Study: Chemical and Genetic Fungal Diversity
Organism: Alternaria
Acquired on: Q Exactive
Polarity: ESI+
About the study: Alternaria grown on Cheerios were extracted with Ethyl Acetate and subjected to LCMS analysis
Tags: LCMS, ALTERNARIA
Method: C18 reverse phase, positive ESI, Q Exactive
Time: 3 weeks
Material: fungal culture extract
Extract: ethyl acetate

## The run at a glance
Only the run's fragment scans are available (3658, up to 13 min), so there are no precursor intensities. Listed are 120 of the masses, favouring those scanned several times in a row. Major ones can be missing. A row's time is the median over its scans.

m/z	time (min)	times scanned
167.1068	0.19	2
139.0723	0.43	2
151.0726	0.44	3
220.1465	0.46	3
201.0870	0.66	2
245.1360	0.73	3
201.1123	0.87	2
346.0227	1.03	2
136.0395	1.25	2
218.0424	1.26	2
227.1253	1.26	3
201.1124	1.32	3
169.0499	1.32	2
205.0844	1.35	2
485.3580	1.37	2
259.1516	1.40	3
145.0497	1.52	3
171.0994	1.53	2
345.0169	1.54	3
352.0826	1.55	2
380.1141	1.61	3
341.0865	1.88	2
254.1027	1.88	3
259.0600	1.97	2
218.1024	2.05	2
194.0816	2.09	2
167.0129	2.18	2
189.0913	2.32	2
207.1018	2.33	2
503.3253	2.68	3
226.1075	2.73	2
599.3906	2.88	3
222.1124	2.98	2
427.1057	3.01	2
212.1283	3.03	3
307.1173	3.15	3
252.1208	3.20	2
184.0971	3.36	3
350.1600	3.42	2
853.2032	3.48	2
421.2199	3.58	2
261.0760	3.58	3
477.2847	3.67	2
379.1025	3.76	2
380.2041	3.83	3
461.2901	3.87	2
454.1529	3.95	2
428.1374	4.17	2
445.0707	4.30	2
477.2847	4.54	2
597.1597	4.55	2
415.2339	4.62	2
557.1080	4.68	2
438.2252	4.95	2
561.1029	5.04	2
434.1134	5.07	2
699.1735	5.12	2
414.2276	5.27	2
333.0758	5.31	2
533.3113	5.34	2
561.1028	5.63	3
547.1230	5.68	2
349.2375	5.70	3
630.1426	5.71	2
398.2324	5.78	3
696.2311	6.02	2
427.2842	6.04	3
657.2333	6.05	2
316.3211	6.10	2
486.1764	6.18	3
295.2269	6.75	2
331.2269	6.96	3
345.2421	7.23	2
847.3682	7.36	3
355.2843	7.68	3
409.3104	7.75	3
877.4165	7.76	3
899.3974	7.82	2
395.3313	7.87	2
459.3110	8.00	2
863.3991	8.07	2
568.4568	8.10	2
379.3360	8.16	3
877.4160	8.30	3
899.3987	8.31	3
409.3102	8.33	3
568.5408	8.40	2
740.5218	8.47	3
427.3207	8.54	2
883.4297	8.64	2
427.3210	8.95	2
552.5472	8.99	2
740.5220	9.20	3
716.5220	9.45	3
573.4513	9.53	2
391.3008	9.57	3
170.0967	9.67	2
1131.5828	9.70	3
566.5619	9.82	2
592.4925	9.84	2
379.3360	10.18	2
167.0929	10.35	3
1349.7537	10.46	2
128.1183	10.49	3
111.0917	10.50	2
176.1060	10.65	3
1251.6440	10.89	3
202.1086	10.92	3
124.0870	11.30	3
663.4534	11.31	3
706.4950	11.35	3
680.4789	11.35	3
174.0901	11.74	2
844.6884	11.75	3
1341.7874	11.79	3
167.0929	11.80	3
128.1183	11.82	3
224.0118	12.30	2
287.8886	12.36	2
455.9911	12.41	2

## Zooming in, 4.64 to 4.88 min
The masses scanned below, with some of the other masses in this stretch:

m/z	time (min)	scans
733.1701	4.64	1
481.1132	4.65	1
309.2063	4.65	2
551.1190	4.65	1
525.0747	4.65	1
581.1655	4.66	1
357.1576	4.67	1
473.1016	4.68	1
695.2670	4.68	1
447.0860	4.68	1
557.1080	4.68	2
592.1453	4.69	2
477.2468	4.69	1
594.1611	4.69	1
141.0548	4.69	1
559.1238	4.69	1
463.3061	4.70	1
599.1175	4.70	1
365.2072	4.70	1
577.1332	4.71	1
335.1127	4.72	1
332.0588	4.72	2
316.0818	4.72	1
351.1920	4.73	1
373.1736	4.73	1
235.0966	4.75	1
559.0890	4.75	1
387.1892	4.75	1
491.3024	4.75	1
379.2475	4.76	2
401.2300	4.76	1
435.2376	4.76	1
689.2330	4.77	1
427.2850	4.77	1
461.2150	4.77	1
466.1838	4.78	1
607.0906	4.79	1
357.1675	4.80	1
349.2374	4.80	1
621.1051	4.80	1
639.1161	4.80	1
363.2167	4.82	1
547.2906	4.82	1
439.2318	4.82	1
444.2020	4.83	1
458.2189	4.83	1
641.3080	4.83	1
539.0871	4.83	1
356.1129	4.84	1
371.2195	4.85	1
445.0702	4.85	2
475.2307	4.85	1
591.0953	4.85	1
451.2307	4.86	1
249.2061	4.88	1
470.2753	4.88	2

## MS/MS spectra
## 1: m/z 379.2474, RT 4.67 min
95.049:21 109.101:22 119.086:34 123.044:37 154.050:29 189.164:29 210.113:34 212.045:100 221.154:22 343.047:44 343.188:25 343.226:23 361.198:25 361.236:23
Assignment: Ion C22H35O5+, likely [M+H]+ of C22H34O5; structure open.
Assigned peaks: 95.049 C6H7O+ | 109.101 C8H13+ | 119.086 C9H11+ | 123.044 C7H7O2+ | 189.164 C14H21+ | 221.154 C14H21O2+

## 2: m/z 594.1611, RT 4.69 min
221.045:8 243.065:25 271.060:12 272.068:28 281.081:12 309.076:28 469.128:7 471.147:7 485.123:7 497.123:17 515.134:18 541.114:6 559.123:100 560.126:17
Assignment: Ion C30H28NO12+, likely [M+NH4]+ of C30H24O12; structure open.
Assigned peaks: 221.045 C11H9O5+ | 243.065 C14H11O4+ | 271.060 C15H11O5+ | 272.068 C15H12O5+• | 281.081 C17H13O4+ | 309.076 C18H13O5+ | 469.128 C28H21O7+ | 485.123 C28H21O8+ | 497.123 C29H21O8+ | 515.134 C29H23O9+ (CH5NO3 lost) | 541.114 C30H21O10+ (2 H2O + NH3 lost) | 559.123 C30H23O11+ (H2O + NH3 lost)
Structure candidates for C30H24O12 [M+NH4]+, most likely first: COc1cc(O)c2c(c1)C1=C(c3c(O)c(O)cc(C)c3-c3cc(OC)cc(O)c3C(=O)O)C(=O)C(O)=CC1(C)OC2=O, p=0.20 | COc1cc(O)c2c(c1)C1=CC(=O)C3(O)Oc4c(O)cc(C)c(-c5cc(OC)cc(O)c5C(=O)O)c4C3C1(C)OC2=O (in silico), p=0.03 | none of these, p=0.77

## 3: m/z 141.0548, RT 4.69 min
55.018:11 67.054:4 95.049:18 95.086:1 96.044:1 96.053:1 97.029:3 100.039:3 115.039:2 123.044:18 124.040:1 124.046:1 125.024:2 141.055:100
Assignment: Ion formula C7H9O3+; adduct and structure open.
Assigned peaks: 55.018 C3H3O+ (C4H6O2 lost) | 67.054 C5H7+ (C2H2O3 lost) | 95.049 C6H7O+ (CH2O2 lost) | 97.029 C5H5O2+ (C2H4O lost) | 115.039 C5H7O3+ (C2H2 lost) | 123.044 C7H7O2+ (H2O lost) | 125.024 C6H5O3+ (CH4 lost) | 141.055 precursor

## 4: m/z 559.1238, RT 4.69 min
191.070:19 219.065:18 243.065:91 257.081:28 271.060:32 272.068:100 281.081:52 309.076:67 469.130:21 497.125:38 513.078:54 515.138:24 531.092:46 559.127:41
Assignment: Elutes with scan 2, and the two masses fit one molecule, C30H24O12, as [M+NH4]+ there and [M+H-H2O]+ here. So this ion is probably C30H23O11+.
Assigned peaks: 191.070 C11H11O3+ | 219.065 C12H11O4+ | 243.065 C14H11O4+ | 257.081 C15H13O4+ | 271.060 C15H11O5+ | 272.068 C15H12O5+• | 281.081 C17H13O4+ | 309.076 C18H13O5+ | 469.130 C28H21O7+ (C2H2O4 lost) | 497.125 C29H21O8+ (CH2O3 lost) | 531.092 C28H19O11+ (C2H4 lost) | 559.127 precursor

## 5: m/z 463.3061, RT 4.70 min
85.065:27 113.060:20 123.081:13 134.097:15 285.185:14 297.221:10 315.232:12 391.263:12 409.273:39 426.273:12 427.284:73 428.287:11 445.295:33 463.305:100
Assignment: Ion C27H43O6+, likely [M+H]+ of C27H42O6; structure open. Likely class: Steroids and steroid derivatives.
Assigned peaks: 85.065 C5H9O+ | 113.060 C6H9O2+ | 123.081 C8H11O+ | 285.185 C19H25O2+ | 297.221 C21H29O+ | 315.232 C21H31O2+ | 391.263 C27H35O2+ | 409.273 C27H37O3+ (3 H2O lost) | 427.284 C27H39O4+ (2 H2O lost) | 445.295 C27H41O5+ (H2O lost) | 463.305 precursor

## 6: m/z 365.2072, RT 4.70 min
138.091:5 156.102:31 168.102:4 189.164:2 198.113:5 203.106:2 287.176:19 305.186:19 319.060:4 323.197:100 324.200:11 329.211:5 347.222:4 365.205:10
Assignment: Tentative composition C19H29N2O5+.
Assigned peaks: 138.091 C8H12NO+ | 156.102 C8H14NO2+ | 198.113 C10H16NO3+ | 287.176 C17H23N2O2+ (C2H6O3 lost) | 305.186 C17H25N2O3+ (C2H4O2 lost) | 323.197 C17H27N2O4+ (C2H2O lost) | 365.205 precursor

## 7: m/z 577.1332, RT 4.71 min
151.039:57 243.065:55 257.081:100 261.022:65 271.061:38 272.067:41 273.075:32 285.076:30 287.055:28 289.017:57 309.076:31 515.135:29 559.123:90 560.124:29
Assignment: Elutes with scan 2, and together they fit one molecule, C30H24O12, as [M+NH4]+ there and [M+H]+ here. So this ion is probably C30H25O12+.
Assigned peaks: 151.039 C8H7O3+ | 243.065 C14H11O4+ | 257.081 C15H13O4+ | 271.061 C15H11O5+ | 272.067 C15H12O5+• | 273.075 C15H13O5+ | 285.076 C16H13O5+ | 287.055 C15H11O6+ | 309.076 C18H13O5+ | 515.135 C29H23O9+ (CH2O3 lost) | 559.123 C30H23O11+ (H2O lost)

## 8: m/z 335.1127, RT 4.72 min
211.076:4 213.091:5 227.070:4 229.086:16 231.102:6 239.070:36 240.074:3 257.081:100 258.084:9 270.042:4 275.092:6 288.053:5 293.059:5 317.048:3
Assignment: Ion C17H19O7+, likely [M+H]+ of C17H18O7; structure open.
Assigned peaks: 213.091 C14H13O2+ | 227.070 C14H11O3+ | 229.086 C14H13O3+ | 231.102 C14H15O3+ | 239.070 C15H11O3+ | 257.081 C15H13O4+ (C2H6O3 lost) | 275.092 C15H15O5+ (C2H4O2 lost)

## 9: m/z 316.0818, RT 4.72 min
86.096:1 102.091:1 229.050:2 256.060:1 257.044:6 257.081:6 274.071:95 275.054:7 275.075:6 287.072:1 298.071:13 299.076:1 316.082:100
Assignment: Tentative composition C16H14NO6+.
Assigned peaks: 257.044 C14H9O5+ (C2H5NO lost) | 257.081 C15H13O4+ (CHNO2 lost) | 274.071 C14H12NO5+ (C2H2O lost) | 275.054 C14H11O6+ (C2H3N lost) | 298.071 C16H12NO5+ (H2O lost) | 316.082 precursor

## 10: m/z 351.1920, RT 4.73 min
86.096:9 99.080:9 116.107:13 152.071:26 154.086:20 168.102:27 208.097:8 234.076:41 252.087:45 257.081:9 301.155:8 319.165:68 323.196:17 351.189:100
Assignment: Neutral losses: CO to 323.196, CH4O to 319.165. Formula candidates: C18H27N2O5+, score 0.85. If right, neutral C18H26N2O5, [M+H]+. Under C18H27N2O5+: assigned ions: 323.196 C17H27N2O4+, 319.165 C17H23N2O4+, 301.155 C17H21N2O3+, 252.087 C12H14NO5+, 234.076 C12H12NO4+, 208.097 C11H14NO3+, 168.102 C9H14NO2+, 154.086 C8H12NO2+, 152.071 C8H10NO2+, 116.107 C6H14NO+, 99.080 C6H11O+, 86.096 C5H12N+.

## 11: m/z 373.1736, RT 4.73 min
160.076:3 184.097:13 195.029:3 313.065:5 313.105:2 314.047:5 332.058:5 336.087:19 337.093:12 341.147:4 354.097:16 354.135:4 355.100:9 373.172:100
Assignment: Neutral losses: CH4O to 341.147.

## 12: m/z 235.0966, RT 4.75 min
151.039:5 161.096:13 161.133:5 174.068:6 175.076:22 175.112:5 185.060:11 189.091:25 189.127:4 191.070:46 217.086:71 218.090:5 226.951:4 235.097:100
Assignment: Ion C13H15O4+, likely [M+H]+ of C13H14O4; structure open.
Assigned peaks: 151.039 C8H7O3+ (C5H8O lost) | 161.096 C11H13O+ (C2H2O3 lost) | 175.076 C11H11O2+ (C2H4O2 lost) | 185.060 C12H9O2+ | 189.091 C12H13O2+ (CH2O2 lost) | 191.070 C11H11O3+ (C2H4O lost) | 217.086 C13H13O3+ (H2O lost) | 235.097 precursor

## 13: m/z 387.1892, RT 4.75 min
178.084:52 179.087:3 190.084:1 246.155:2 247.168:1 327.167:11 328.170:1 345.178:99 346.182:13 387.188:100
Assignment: Neutral losses: C2H2O to 345.178, C2H4O2 to 327.167. Formula candidates: C19H28N2NaO5+, score 0.09.

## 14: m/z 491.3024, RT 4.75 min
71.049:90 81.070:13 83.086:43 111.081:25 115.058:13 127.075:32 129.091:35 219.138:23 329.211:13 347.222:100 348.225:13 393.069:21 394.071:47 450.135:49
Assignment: Tentative composition C28H43O7+.
Assigned peaks: 71.049 C4H7O+ | 81.070 C6H9+ | 83.086 C6H11+ | 111.081 C7H11O+ | 127.075 C7H11O2+ | 129.091 C7H13O2+ | 219.138 C14H19O2+ | 329.211 C21H29O3+ | 347.222 C21H31O4+

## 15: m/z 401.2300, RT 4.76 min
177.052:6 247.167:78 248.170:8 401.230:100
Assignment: Comes out with scan 1, and together they fit one molecule, C22H34O5, as [M+H]+ there and [M+Na]+ here. That would make the ion C22H34NaO5+.
Assigned peaks: 177.052 C8H10NaO3+ | 247.167 C14H24NaO2+ | 401.230 precursor
Structure candidates for C22H34O5 [M+Na]+, most likely first: Tricycloalternarene 7b, COC1CCC2=C(CC3C(C(C)CCC(O)C(C)(C)O)=CCC3(C)O2)C1=O, p=0.09 | Tricycloalternarene 7a, COC1CCC(=O)C2=C1OC1(C)CC=C(C(C)CCC(O)C(C)(C)O)C1C2, p=0.07 | none of these, p=0.84

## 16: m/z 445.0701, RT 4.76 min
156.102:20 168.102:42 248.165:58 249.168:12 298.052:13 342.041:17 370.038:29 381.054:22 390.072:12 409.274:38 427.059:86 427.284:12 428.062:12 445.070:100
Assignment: Tentative composition C20H17N2O8S+. A better scan would help confirm this.

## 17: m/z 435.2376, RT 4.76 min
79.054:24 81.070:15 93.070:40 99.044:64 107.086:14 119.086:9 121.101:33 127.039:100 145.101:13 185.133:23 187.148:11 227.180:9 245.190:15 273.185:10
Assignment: Tentative composition C24H35O7+. This ion alone may not settle the call.
Assigned peaks: 79.054 C6H7+ | 81.070 C6H9+ | 93.070 C7H9+ | 99.044 C5H7O2+ | 107.086 C8H11+ | 119.086 C9H11+ | 121.101 C9H13+ | 127.039 C6H7O3+ | 145.101 C11H13+ | 185.133 C14H17+ | 187.148 C14H19+ | 227.180 C17H23+ | 245.190 C17H25O+ | 273.185 C18H25O2+

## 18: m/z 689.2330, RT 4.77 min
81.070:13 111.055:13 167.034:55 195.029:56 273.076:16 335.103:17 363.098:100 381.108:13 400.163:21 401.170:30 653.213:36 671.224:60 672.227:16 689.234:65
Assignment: Neutral losses: H2O to 671.224, 2 H2O to 653.213. By mass alone: 111.055 C5H7N2O+, 81.070 C6H9+. Formula candidates: C36H37N2O12+, score 0.47.

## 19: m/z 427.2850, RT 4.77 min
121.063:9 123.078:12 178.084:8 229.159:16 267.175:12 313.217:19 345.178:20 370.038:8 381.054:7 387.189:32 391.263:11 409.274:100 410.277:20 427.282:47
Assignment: Comes out with scan 5, and together they fit one molecule, C27H42O6, as [M+H]+ there and [M+H-2H2O]+ here. So this ion is probably C27H39O4+.
Assigned peaks: 229.159 C16H21O+ | 267.175 C19H23O+ | 313.217 C21H29O2+ | 391.263 C27H35O2+ (2 H2O lost) | 409.274 C27H37O3+ (H2O lost) | 427.282 precursor

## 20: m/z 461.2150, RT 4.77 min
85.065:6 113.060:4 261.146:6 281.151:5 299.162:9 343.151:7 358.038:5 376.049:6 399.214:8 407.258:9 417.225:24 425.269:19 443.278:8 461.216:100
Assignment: Ion C23H34NaO8+, likely [M+Na]+ of C23H34O8; structure open.
Assigned peaks: 85.065 C5H9O+ | 113.060 C6H9O2+ | 261.146 C14H22NaO3+ | 281.151 C17H22NaO2+ | 299.162 C17H24NaO3+ | 343.151 C18H24NaO5+ | 399.214 C22H32NaO5+ (CH2O3 lost) | 417.225 C22H34NaO6+ (CO2 lost) | 461.216 precursor
Structure candidates for C23H34O8 [M+Na]+, most likely first: Ascospiroketal B, CC(CC=CC=CC1CCC2(CC3OC(=O)C(C)(CO)C3O2)O1)OC(=O)C(C)C(C)O, p=0.09 | Ascospiroketal A, CC(CC=CC=CC1CCC2(CC3OCC(C)(C(=O)O)C3O2)O1)OC(=O)C(C)C(C)O, p=0.07 | none of these, p=0.84

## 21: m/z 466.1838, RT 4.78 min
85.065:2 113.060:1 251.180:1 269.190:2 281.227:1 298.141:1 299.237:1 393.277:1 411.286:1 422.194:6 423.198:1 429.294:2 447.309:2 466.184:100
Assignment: Tentative composition C24H29NNaO7+.
Assigned peaks: 85.065 C5H9O+ | 113.060 C6H9O2+ | 251.180 C19H23+ | 269.190 C19H25O+ | 281.227 C21H29+ | 298.141 C16H21NNaO3+ | 422.194 C23H29NNaO5+ (CO2 lost) | 466.184 precursor

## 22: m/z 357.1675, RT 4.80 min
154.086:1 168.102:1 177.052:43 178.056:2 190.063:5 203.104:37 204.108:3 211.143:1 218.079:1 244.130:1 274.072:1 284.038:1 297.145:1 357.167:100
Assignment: Ion C19H26NaO5+, likely [M+Na]+ of C19H26O5; structure open.
Assigned peaks: 177.052 C8H10NaO3+ | 190.063 C11H10O3+• | 203.104 C11H16NaO2+ | 357.167 precursor

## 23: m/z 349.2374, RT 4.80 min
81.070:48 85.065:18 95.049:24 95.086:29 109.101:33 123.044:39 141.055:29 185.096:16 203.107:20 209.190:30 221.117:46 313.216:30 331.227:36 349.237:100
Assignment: Ion formula C21H33O4+; adduct and structure open. Likely class: Prenol lipids.
Assigned peaks: 81.070 C6H9+ | 85.065 C5H9O+ | 95.049 C6H7O+ | 95.086 C7H11+ | 109.101 C8H13+ | 123.044 C7H7O2+ | 141.055 C7H9O3+ | 185.096 C13H13O+ | 203.107 C13H15O2+ | 209.190 C14H25O+ | 221.117 C13H17O3+ | 313.216 C21H29O2+ (2 H2O lost) | 331.227 C21H31O3+ (H2O lost) | 349.237 precursor

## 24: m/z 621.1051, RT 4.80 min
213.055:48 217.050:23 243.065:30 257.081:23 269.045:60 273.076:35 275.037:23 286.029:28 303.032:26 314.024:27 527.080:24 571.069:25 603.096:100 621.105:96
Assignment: Neutral losses: H2O to 603.096. Formula candidates: C25H26NaO17+, score 0.70; C23H29N2O14S2+, score 0.14. If right, neutral C25H26O17, [M+Na]+. Under C25H26NaO17+: assigned ions: 603.096 C25H24NaO16+, 527.080 C23H20NaO13+, 303.032 C9H12NaO10+, 275.037 C8H12NaO9+, 273.076 C15H13O5+, 269.045 C15H9O5+, 257.081 C15H13O4+, 243.065 C14H11O4+, 217.050 C12H9O4+, 213.055 C13H9O3+.

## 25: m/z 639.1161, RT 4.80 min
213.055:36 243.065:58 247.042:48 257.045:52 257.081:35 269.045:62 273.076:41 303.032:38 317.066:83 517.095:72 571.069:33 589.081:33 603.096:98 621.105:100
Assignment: Tentative composition C31H27O13S+. This ion alone may not settle the call.
Assigned peaks: 213.055 C13H9O3+ | 243.065 C14H11O4+ | 247.042 C13H11O3S+ | 257.045 C14H9O5+ | 257.081 C15H13O4+ | 269.045 C15H9O5+ | 273.076 C15H13O5+ | 303.032 C15H11O5S+ | 317.066 C16H13O7+ | 517.095 C28H21O8S+ | 571.069 C30H19O10S+ | 589.081 C30H21O11S+ | 603.096 C31H23O11S+ (2 H2O lost) | 621.105 C31H25O12S+ (H2O lost)

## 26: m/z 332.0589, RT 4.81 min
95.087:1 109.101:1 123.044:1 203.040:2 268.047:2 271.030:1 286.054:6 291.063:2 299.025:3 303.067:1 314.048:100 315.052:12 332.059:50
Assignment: Tentative composition C16H14NO5S+.
Assigned peaks: 286.054 C15H12NO3S+ (CH2O2 lost) | 314.048 C16H12NO4S+ (H2O lost) | 332.059 precursor
Structure candidates for C16H13NO5S [M+H]+, most likely first: Altenusinoide B, COc1cc(O)c(C(=O)O)c(-c2cc(O)c3ncsc3c2C)c1, p=0.17 | Altenusinoide A, COc1cc(O)c(C(=O)O)c(-c2c(C)cc(O)c3ncsc23)c1, p=0.10 | none of these, p=0.73

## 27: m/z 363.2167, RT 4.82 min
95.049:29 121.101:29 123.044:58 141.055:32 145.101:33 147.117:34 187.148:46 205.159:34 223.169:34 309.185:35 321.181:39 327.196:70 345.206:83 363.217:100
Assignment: Ion formula C21H31O5+; adduct and structure open. Likely class: Prenol lipids.
Assigned peaks: 95.049 C6H7O+ | 121.101 C9H13+ | 123.044 C7H7O2+ | 141.055 C7H9O3+ | 145.101 C11H13+ | 147.117 C11H15+ | 187.148 C14H19+ | 205.159 C14H21O+ | 223.169 C14H23O2+ | 309.185 C21H25O2+ (3 H2O lost) | 327.196 C21H27O3+ (2 H2O lost) | 345.206 C21H29O4+ (H2O lost) | 363.217 precursor

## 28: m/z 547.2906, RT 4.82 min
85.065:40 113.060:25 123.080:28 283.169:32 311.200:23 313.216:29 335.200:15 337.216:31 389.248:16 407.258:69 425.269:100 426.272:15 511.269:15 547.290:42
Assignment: Tentative composition C30H43O9+.
Assigned peaks: 85.065 C5H9O+ | 113.060 C6H9O2+ | 123.080 C8H11O+ | 283.169 C19H23O2+ | 311.200 C21H27O2+ | 313.216 C21H29O2+ | 335.200 C23H27O2+ | 337.216 C23H29O2+ | 389.248 C27H33O2+ | 407.258 C27H35O3+ | 425.269 C27H37O4+ | 511.269 C30H39O7+ (2 H2O lost) | 547.290 precursor

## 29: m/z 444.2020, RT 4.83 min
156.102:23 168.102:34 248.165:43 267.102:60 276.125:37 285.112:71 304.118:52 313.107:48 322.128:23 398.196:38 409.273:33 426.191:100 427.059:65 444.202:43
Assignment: Ion C24H30NO7+, likely [M+H]+ of C24H29NO7; structure open.
Assigned peaks: 156.102 C8H14NO2+ | 168.102 C9H14NO2+ | 248.165 C15H22NO2+ | 267.102 C17H15O3+ | 285.112 C17H17O4+ | 304.118 C16H18NO5+ | 313.107 C18H17O5+ | 322.128 C16H20NO6+ | 398.196 C23H28NO5+ (CH2O2 lost) | 426.191 C24H28NO6+ (H2O lost) | 444.202 precursor

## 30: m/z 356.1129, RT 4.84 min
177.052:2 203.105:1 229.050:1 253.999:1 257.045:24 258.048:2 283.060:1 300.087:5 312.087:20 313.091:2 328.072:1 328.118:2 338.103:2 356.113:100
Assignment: Level 4: C19H17NO6 | [M+H]+.
Assigned peaks: 229.050 C13H9O4+ | 257.045 C14H9O5+ (C5H9NO lost) | 300.087 C16H14NO5+ (C3H4O lost) | 312.087 C17H14NO5+ (C2H4O lost) | 328.118 C18H18NO5+ (CO lost) | 338.103 C19H16NO5+ (H2O lost) | 356.113 precursor

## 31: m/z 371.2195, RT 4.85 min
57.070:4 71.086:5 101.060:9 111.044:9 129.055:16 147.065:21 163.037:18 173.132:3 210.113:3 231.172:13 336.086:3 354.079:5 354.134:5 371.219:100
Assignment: Ion C21H32NaO4+, likely [M+Na]+ of C21H32O4; structure open.
Assigned peaks: 57.070 C4H9+ | 71.086 C5H11+ | 101.060 C5H9O2+ | 111.044 C6H7O2+ | 129.055 C6H9O3+ | 147.065 C6H11O4+ | 163.037 C7H8NaO3+ | 173.132 C13H17+ | 231.172 C14H24NaO+ | 371.219 precursor

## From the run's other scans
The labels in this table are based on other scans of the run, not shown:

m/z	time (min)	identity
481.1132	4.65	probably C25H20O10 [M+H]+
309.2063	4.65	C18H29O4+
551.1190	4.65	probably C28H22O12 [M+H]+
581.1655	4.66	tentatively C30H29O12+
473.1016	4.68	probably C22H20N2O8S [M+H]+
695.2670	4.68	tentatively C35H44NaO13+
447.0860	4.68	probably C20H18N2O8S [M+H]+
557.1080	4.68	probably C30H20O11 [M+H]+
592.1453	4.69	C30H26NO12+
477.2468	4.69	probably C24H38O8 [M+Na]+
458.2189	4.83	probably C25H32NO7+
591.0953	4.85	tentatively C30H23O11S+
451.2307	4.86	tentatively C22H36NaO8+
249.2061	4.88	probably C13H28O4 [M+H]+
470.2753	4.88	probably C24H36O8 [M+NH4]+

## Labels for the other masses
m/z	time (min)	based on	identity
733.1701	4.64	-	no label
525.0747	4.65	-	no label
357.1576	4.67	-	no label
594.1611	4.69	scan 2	probably C30H24O12 [M+NH4]+
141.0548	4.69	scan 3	C7H9O3+
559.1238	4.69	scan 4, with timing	probably [M+H-H2O]+ of the molecule that gives 594.1611 (C30H24O12)
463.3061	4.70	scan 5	probably C27H42O6 [M+H]+
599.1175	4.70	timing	probably [M+Na]+ of the molecule that gives 594.1611 (C30H24O12)
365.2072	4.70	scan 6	tentatively C19H29N2O5+
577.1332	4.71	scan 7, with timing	probably [M+H]+ of the molecule that gives 594.1611 (C30H24O12)
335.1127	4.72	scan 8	probably C17H18O7 [M+H]+
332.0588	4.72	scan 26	tentatively C16H14NO5S+
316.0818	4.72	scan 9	tentatively C16H14NO6+
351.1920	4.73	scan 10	no label
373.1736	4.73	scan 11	no label
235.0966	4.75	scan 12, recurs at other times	probably C13H14O4 [M+H]+ (perhaps background, or a peak's tail)
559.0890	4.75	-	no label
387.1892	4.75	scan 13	no label
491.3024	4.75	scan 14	tentatively C28H43O7+
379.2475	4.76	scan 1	probably C22H34O5 [M+H]+
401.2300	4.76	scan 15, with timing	probably [M+Na]+ of the molecule that gives 379.2475 (C22H34O5)
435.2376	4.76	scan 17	tentatively C24H35O7+
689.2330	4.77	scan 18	no label
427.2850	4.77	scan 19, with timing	probably [M+H-2H2O]+ of the molecule that gives 463.3061 (C27H42O6)
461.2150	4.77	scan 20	probably C23H34O8 [M+Na]+
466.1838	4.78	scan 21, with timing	probably [M+Na]+ of the molecule that gives 444.2020 (C24H29NO7)
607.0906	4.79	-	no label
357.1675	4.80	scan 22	probably C19H26O5 [M+Na]+
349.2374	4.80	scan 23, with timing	probably [M+H]+ of the molecule that gives 371.2195 (C21H32O4)
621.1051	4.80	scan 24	no label
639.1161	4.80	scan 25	tentatively C31H27O13S+
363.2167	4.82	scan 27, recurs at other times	C21H31O5+ (perhaps background, or a peak's tail)
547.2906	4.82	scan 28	tentatively C30H43O9+
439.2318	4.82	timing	probably [M+H]+ of the molecule that gives 461.2150 (C23H34O8)
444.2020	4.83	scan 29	probably C24H29NO7 [M+H]+
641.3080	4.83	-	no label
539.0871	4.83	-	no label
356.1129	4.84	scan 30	probably C19H17NO6 [M+H]+
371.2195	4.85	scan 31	probably C21H32O4 [M+Na]+
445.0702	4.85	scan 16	tentatively C20H17N2O8S+
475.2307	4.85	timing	probably [M+Na]+ of the molecule that gives 470.2753 (C24H36O8)

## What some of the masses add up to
- At 4.69 min, 4 masses probably come from one molecule, C30H24O12: 594.1611 [M+NH4]+, 577.1332 [M+H]+, 599.1175 [M+Na]+ and 559.1238 [M+H-H2O]+.
- At 4.70 min, 2 masses probably come from one molecule, C27H42O6: 463.3061 [M+H]+ and 427.2850 [M+H-2H2O]+.
- At 4.76 min, 2 masses probably come from one molecule, C22H34O5: 379.2475 [M+H]+ and 401.2300 [M+Na]+.
- At 4.77 min, 2 masses probably come from one molecule, C23H34O8: 461.2150 [M+Na]+ and 439.2318 [M+H]+.
- At 4.83 min, 2 masses probably come from one molecule, C24H29NO7: 444.2020 [M+H]+ and 466.1838 [M+Na]+.
- At 4.85 min, 2 masses probably come from one molecule, C21H32O4: 371.2195 [M+Na]+ and 349.2374 [M+H]+.
- At 4.88 min, 2 masses probably come from one molecule, C24H36O8: 470.2753 [M+NH4]+ and 475.2307 [M+Na]+.